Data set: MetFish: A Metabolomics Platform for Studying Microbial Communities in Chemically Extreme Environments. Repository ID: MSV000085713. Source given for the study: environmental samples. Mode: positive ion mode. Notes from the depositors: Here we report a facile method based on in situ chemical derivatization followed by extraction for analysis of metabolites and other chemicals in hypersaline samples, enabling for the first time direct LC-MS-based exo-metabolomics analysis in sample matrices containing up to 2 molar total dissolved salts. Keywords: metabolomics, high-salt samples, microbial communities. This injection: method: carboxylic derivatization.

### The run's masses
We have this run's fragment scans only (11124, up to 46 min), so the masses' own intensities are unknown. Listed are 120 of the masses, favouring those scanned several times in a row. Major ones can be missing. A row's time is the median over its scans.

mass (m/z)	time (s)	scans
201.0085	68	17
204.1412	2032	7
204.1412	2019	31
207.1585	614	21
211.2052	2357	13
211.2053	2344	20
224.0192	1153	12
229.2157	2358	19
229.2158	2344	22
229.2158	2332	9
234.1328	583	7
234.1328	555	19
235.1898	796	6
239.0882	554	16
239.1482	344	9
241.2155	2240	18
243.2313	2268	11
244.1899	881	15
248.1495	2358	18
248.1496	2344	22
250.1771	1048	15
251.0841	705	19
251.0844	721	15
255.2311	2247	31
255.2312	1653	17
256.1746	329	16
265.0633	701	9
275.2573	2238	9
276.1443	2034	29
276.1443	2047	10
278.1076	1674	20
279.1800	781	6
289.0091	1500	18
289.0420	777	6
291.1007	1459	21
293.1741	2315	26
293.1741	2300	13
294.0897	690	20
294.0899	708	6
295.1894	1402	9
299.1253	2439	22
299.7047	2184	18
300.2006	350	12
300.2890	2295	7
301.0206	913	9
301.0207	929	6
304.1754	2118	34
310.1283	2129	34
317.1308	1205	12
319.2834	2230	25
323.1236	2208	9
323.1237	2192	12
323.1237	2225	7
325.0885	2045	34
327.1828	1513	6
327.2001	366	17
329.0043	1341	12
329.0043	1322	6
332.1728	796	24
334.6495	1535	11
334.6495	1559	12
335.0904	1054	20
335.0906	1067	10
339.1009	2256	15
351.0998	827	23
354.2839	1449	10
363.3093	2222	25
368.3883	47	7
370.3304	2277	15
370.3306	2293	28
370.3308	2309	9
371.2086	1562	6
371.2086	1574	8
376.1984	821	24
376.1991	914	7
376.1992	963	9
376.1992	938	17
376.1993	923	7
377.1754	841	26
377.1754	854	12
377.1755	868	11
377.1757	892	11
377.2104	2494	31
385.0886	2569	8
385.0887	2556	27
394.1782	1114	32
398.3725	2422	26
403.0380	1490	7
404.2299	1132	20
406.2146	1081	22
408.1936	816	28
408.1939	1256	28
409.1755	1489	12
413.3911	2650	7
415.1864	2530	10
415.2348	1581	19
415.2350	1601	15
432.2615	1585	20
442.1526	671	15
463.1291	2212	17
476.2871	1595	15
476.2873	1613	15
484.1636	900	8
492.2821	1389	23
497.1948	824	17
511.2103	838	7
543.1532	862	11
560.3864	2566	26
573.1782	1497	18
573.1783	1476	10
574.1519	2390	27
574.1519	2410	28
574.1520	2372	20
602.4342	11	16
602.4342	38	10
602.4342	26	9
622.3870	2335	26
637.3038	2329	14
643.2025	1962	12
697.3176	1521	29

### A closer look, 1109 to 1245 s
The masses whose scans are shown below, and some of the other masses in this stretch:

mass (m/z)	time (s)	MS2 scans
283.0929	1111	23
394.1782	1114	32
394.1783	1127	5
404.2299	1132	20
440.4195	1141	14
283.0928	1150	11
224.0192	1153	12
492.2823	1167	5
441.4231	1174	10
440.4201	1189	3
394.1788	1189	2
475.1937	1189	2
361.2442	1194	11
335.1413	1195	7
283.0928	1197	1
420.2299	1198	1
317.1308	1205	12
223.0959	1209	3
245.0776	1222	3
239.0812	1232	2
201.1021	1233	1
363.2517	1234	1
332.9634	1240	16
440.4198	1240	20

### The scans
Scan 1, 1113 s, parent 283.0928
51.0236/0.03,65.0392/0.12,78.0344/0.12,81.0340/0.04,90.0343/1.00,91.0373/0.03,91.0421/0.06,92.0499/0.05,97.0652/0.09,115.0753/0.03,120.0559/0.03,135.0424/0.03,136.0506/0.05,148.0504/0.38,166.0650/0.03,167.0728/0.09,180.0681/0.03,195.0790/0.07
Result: Tentatively 1-(benzotriazol-1-yloxymethoxy)benzotriazole, c1ccc2c(c1)nnn2OCOn1nnc2ccccc21 or a related isomer (C13H10N6O2, [M+H]+).
Possible structures for C13H10N6O2 [M+H]+ (probability): 1-(benzotriazol-1-yloxymethoxy)benzotriazole, c1ccc2c(c1)nnn2OCOn1nnc2ccccc21, p=0.43; N,N'-bis(2,1,3-benzoxadiazol-4-yl)methanediamine, c1cc(NCNc2cccc3nonc23)c2nonc2c1, p=0.06; none of these, p=0.51
Peak formulas, by exact mass: 148.0504 C7H6N3O+; 136.0506 C6H6N3O+; 92.0499 C6H6N+; 90.0343 C6H4N+; 81.0340 C5H5O+; 78.0344 C5H4N+; 65.0392 C5H5+

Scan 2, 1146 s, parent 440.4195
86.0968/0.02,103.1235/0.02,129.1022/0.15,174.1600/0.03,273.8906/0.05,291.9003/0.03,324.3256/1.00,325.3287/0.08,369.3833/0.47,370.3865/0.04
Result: Formula candidates: C26H54N3O2+ 0.81. If right, neutral C26H53N3O2, [M+H]+. Assuming C26H54N3O2+: fragments: 369.3833 C23H49N2O+, 324.3256 C21H42NO+, 129.1022 C6H13N2O+.

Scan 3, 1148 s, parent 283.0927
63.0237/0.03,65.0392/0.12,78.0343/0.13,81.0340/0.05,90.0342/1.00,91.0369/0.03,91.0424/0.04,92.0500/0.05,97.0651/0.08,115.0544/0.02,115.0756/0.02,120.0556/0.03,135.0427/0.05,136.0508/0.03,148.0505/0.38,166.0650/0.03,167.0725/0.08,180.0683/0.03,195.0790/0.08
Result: Tentatively 1-(benzotriazol-1-yloxymethoxy)benzotriazole, c1ccc2c(c1)nnn2OCOn1nnc2ccccc21 or a related isomer (C13H10N6O2, [M+H]+).
Possible structures for C13H10N6O2 [M+H]+ (probability): 1-(benzotriazol-1-yloxymethoxy)benzotriazole, c1ccc2c(c1)nnn2OCOn1nnc2ccccc21, p=0.43; N,N'-bis(2,1,3-benzoxadiazol-4-yl)methanediamine, c1cc(NCNc2cccc3nonc23)c2nonc2c1, p=0.06; none of these, p=0.51
Peak formulas, by exact mass: 148.0505 C7H6N3O+; 92.0500 C6H6N+; 90.0342 C6H4N+; 81.0340 C5H5O+; 78.0343 C5H4N+; 65.0392 C5H5+

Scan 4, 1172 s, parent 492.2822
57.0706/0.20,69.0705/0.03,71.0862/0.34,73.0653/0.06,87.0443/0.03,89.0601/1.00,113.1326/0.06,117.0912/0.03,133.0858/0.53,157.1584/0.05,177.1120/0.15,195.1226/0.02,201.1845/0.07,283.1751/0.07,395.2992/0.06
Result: Tentatively CCCCCCCCOCCOCCOCCOCCOCCOCCOS(=O)(=O)O (C20H42O10S, [M+NH4]+). Likely class: Organic sulfuric acids and derivatives.
Possible structures for C20H42O10S [M+NH4]+ (probability): CCCCCCCCOCCOCCOCCOCCOCCOCCOS(=O)(=O)O, p=0.52; none of these, p=0.48
Peak formulas, by exact mass: 283.1751 C12H27O7+; 201.1845 C12H25O2+; 177.1120 C8H17O4+; 157.1584 C10H21O+; 133.0858 C6H13O3+; 113.1326 C8H17+; 89.0601 C4H9O2+; 73.0653 C4H9O+; 71.0862 C5H11+; 57.0706 C4H9+

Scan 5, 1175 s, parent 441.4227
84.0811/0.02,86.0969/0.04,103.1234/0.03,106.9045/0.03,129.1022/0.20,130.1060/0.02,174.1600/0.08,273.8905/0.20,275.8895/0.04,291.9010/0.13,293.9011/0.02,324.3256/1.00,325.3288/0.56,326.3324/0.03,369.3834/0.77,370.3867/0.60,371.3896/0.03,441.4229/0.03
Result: Small ions: 174.1600 C8H20N3O+, 129.1022 C6H13N2O+.

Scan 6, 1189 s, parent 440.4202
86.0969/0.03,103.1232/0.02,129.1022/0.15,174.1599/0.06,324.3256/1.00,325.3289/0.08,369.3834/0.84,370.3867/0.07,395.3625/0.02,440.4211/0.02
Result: Formula candidates: C26H54N3O2+ 0.80. If right, neutral C26H53N3O2, [M+H]+. Assuming C26H54N3O2+: assigned ions: 369.3834 C23H49N2O+, 324.3256 C21H42NO+, 174.1599 C8H20N3O+, 129.1022 C6H13N2O+.

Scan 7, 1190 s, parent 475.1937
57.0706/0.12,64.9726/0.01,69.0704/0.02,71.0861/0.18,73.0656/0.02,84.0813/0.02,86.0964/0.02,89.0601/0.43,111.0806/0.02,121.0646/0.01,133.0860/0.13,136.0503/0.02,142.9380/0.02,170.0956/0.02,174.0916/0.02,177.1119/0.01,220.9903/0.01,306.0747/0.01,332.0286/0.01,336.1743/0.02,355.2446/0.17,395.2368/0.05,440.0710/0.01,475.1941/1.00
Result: Small ions: 133.0860 C6H13O3+, 89.0601 C4H9O2+, 71.0861 C5H11+, 69.0704 C5H9+, 57.0706 C4H9+. Commonly read as 133.0860 (polyethylene glycol unit), 89.0601 (polyethylene glycol unit), though other structures fit.

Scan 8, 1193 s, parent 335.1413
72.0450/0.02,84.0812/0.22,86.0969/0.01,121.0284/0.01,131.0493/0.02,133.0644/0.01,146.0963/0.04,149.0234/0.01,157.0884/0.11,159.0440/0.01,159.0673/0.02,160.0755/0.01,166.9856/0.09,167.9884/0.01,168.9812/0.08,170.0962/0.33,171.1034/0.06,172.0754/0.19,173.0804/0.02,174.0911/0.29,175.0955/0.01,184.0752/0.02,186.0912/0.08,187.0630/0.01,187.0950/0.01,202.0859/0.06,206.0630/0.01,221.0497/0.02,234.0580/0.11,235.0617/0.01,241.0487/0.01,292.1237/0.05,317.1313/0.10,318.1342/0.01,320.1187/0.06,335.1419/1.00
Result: Tentatively 1-[5-(dimethylamino)naphthalen-1-yl]sulfonylpiperidin-3-ol, CN(C)c1cccc2c(S(=O)(=O)N3CCCC(O)C3)cccc12 or a related isomer (C17H22N2O3S, [M+H]+). Likely class: Naphthalenes.
Possible structures for C17H22N2O3S [M+H]+ (probability): 1-[5-(dimethylamino)naphthalen-1-yl]sulfonylpiperidin-3-ol, CN(C)c1cccc2c(S(=O)(=O)N3CCCC(O)C3)cccc12, p=0.41; 1-[5-(dimethylamino)naphthalen-1-yl]sulfonylpiperidin-4-ol, CN(C)c1cccc2c(S(=O)(=O)N3CCC(O)CC3)cccc12, p=0.17; CN(C)c1cccc2c(S(=O)(=O)N3CCCC3CO)cccc12, p=0.04; none of these, p=0.38
Peak formulas, by exact mass: 335.1419 C17H23N2O3S+ (precursor); 320.1187 C16H20N2O3S+•; 317.1313 C17H21N2O2S+ loss of H2O; 292.1237 C15H20N2O2S+•; 234.0580 C12H12NO2S+; 202.0859 C12H12NO2+; 186.0912 C12H12NO+; 184.0752 C12H10NO+; 174.0911 C11H12NO+; 172.0754 C11H10NO+; 170.0962 C12H12N+; 160.0755 C10H10NO+; 157.0884 C11H11N+•; 146.0963 C10H12N+; 131.0493 C9H7O+; 121.0284 C7H5O2+; 84.0812 C5H10N+; 72.0450 C3H6NO+

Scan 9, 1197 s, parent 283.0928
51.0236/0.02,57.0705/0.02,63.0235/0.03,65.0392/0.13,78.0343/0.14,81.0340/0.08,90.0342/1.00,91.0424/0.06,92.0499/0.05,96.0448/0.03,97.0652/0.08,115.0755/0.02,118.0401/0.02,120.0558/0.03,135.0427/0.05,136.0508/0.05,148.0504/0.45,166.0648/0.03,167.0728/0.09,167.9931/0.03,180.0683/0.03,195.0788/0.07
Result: Tentatively 1-(benzotriazol-1-yloxymethoxy)benzotriazole, c1ccc2c(c1)nnn2OCOn1nnc2ccccc21 or a related isomer (C13H10N6O2, [M+H]+).
Possible structures for C13H10N6O2 [M+H]+ (probability): 1-(benzotriazol-1-yloxymethoxy)benzotriazole, c1ccc2c(c1)nnn2OCOn1nnc2ccccc21, p=0.43; N,N'-bis(2,1,3-benzoxadiazol-4-yl)methanediamine, c1cc(NCNc2cccc3nonc23)c2nonc2c1, p=0.06; none of these, p=0.51
Peak formulas, by exact mass: 148.0504 C7H6N3O+; 136.0508 C6H6N3O+; 92.0499 C6H6N+; 90.0342 C6H4N+; 81.0340 C5H5O+; 78.0343 C5H4N+; 65.0392 C5H5+

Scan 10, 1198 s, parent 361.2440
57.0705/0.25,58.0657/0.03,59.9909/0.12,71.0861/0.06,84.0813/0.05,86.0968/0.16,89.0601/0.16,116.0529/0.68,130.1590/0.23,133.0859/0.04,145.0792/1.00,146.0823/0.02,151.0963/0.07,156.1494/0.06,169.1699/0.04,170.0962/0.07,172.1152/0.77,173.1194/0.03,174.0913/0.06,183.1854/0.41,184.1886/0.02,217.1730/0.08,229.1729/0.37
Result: Small ions: 156.1494 C8H18N3+, 130.1590 C8H20N+, 89.0601 C4H9O2+, 86.0968 C5H12N+, 71.0861 C5H11+, 57.0705 C4H9+. Commonly read as 89.0601 (polyethylene glycol unit), 86.0968 (leucine or isoleucine immonium), though other structures fit.

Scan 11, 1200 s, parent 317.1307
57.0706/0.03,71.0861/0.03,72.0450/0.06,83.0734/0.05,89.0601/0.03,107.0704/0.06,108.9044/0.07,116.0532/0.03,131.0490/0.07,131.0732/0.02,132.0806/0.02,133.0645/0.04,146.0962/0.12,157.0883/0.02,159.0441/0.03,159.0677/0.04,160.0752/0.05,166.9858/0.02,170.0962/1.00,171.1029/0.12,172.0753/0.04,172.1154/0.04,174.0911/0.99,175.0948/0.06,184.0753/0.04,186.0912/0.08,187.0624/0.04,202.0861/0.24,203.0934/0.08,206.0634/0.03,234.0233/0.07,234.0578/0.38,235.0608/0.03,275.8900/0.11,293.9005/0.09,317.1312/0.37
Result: C17H21N2O2S+; most likely C17H20N2O2S as [M+H]+. No structure assigned. Likely class: Naphthalenes.
Peak formulas, by exact mass: 317.1312 C17H21N2O2S+ (precursor); 234.0578 C12H12NO2S+ loss of C5H9N; 202.0861 C12H12NO2+; 186.0912 C12H12NO+; 174.0911 C11H12NO+; 172.0753 C11H10NO+; 170.0962 C12H12N+; 160.0752 C10H10NO+; 146.0962 C10H12N+; 131.0490 C9H7O+; 72.0450 C3H6NO+

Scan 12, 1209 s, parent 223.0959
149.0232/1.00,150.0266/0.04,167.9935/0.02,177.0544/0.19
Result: Likely Diethyl phthalate, CCOC(=O)c1ccccc1C(=O)OCC or a close isomer (C12H14O4, [M+H]+).
Possible structures for C12H14O4 [M+H]+ (probability): Diethyl phthalate, CCOC(=O)c1ccccc1C(=O)OCC, p=0.43; none of these, p=0.57
Peak formulas, by exact mass: 177.0544 C10H9O3+ loss of C2H6O; 149.0232 C8H5O3+ loss of C4H10O

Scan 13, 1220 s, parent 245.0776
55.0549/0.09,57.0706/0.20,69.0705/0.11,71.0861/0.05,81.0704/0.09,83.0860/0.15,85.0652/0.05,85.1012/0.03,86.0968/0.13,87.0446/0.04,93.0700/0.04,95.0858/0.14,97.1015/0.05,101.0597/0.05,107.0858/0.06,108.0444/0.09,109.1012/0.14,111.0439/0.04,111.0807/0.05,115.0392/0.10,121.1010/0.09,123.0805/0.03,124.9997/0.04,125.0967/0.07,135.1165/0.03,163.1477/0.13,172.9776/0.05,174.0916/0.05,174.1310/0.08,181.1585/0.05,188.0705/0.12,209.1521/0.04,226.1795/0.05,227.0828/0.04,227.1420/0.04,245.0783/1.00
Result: Small ions: 125.0967 C8H13O+, 123.0805 C8H11O+, 121.1010 C9H13+, 115.0392 C5H7O3+, 111.0807 C7H11O+, 109.1012 C8H13+, 108.0444 C6H6NO+, 107.0858 C8H11+, 101.0597 C5H9O2+, 95.0858 C7H11+, 93.0700 C7H9+, 87.0446 C4H7O2+, 86.0968 C5H12N+, 85.1012 C6H13+, 85.0652 C5H9O+, 83.0860 C6H11+, 81.0704 C6H9+, 71.0861 C5H11+, 69.0705 C5H9+, 57.0706 C4H9+, 55.0549 C4H7+. Commonly read as 86.0968 (leucine or isoleucine immonium), though other structures fit.

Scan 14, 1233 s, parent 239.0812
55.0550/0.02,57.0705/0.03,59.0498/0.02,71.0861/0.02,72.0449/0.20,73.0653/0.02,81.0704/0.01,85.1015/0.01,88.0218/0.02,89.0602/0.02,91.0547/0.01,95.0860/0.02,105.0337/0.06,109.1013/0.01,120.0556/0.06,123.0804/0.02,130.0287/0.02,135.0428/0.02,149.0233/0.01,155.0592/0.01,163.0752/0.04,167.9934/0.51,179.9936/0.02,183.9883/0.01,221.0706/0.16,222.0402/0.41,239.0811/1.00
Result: The ion is C14H11N2O2+. This scan alone may not settle the call.

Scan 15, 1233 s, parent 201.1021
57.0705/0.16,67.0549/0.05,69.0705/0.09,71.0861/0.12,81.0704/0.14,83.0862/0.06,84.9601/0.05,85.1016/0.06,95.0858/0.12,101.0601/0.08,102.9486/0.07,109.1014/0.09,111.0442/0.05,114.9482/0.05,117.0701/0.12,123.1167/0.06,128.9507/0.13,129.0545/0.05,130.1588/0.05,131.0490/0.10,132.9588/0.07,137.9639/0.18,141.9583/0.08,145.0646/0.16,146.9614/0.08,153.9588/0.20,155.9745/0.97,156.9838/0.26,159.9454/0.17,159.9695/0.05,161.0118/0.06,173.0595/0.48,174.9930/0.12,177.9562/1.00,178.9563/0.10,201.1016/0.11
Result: Small ions: 123.1167 C9H15+, 117.0701 C9H9+, 85.1016 C6H13+, 83.0862 C6H11+, 81.0704 C6H9+, 71.0861 C5H11+, 69.0705 C5H9+, 67.0549 C5H7+, 57.0705 C4H9+.

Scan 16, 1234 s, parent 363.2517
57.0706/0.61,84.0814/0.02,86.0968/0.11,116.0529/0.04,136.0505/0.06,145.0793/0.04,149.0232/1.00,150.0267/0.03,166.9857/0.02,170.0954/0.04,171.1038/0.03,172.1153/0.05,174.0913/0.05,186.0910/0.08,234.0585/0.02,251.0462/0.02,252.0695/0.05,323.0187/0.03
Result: Small ions: 86.0968 C5H12N+, 57.0706 C4H9+.

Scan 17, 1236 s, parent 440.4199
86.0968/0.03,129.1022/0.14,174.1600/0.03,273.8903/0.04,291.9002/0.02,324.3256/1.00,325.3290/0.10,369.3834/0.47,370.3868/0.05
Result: Formula candidates: C26H54N3O2+ 0.81. If right, neutral C26H53N3O2, [M+H]+. Assuming C26H54N3O2+: assigned ions: 369.3834 C23H49N2O+, 324.3256 C21H42NO+, 129.1022 C6H13N2O+.

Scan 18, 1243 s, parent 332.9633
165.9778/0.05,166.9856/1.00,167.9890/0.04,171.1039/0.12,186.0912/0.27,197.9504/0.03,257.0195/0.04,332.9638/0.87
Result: Possibly a dimer of the ion at 166.9856. Formula candidates: C10H6FN2O6S2+ 0.59. If right, neutral C10H5FN2O6S2, [M+H]+.

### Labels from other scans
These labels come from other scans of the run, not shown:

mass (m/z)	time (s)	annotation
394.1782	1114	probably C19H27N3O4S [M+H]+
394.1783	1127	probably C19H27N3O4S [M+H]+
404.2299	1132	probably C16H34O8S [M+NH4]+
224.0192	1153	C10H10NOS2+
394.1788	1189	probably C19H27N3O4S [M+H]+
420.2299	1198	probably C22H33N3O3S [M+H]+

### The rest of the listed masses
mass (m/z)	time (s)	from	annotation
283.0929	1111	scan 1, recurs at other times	tentatively 1-(benzotriazol-1-yloxymethoxy)benzotriazole or an isomer, C13H10N6O2 [M+H]+ (perhaps background, or a peak's tail)
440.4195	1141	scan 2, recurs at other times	unassigned (perhaps background, or a peak's tail)
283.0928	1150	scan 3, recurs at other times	tentatively 1-(benzotriazol-1-yloxymethoxy)benzotriazole or an isomer, C13H10N6O2 [M+H]+ (perhaps background, or a peak's tail)
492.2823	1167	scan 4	tentatively CCCCCCCCOCCOCCOCCOCCOCCOCCOS(=O)(=O)O, C20H42O10S [M+NH4]+, usually a lab contaminant
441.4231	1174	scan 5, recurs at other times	unassigned (perhaps background, or a peak's tail)
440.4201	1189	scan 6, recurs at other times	unassigned (perhaps background, or a peak's tail)
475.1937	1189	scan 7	unassigned
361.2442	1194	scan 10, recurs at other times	unassigned (perhaps background, or a peak's tail)
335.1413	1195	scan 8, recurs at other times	tentatively 1-[5-(dimethylamino)naphthalen-1-yl]sulfonylpiperidin-3-ol or an isomer, C17H22N2O3S [M+H]+ (perhaps background, or a peak's tail)
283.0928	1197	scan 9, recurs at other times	tentatively 1-(benzotriazol-1-yloxymethoxy)benzotriazole or an isomer, C13H10N6O2 [M+H]+ (perhaps background, or a peak's tail)
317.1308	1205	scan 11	probably C17H20N2O2S [M+H]+
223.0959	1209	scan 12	likely Diethyl phthalate or an isomer, C12H14O4 [M+H]+, usually a lab contaminant
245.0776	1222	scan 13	unassigned
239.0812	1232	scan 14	probably C14H11N2O2+
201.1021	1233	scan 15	unassigned
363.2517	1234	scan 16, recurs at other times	unassigned (perhaps background, or a peak's tail)
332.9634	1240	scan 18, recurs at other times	unassigned (perhaps background, or a peak's tail)
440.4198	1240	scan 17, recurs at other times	unassigned (perhaps background, or a peak's tail)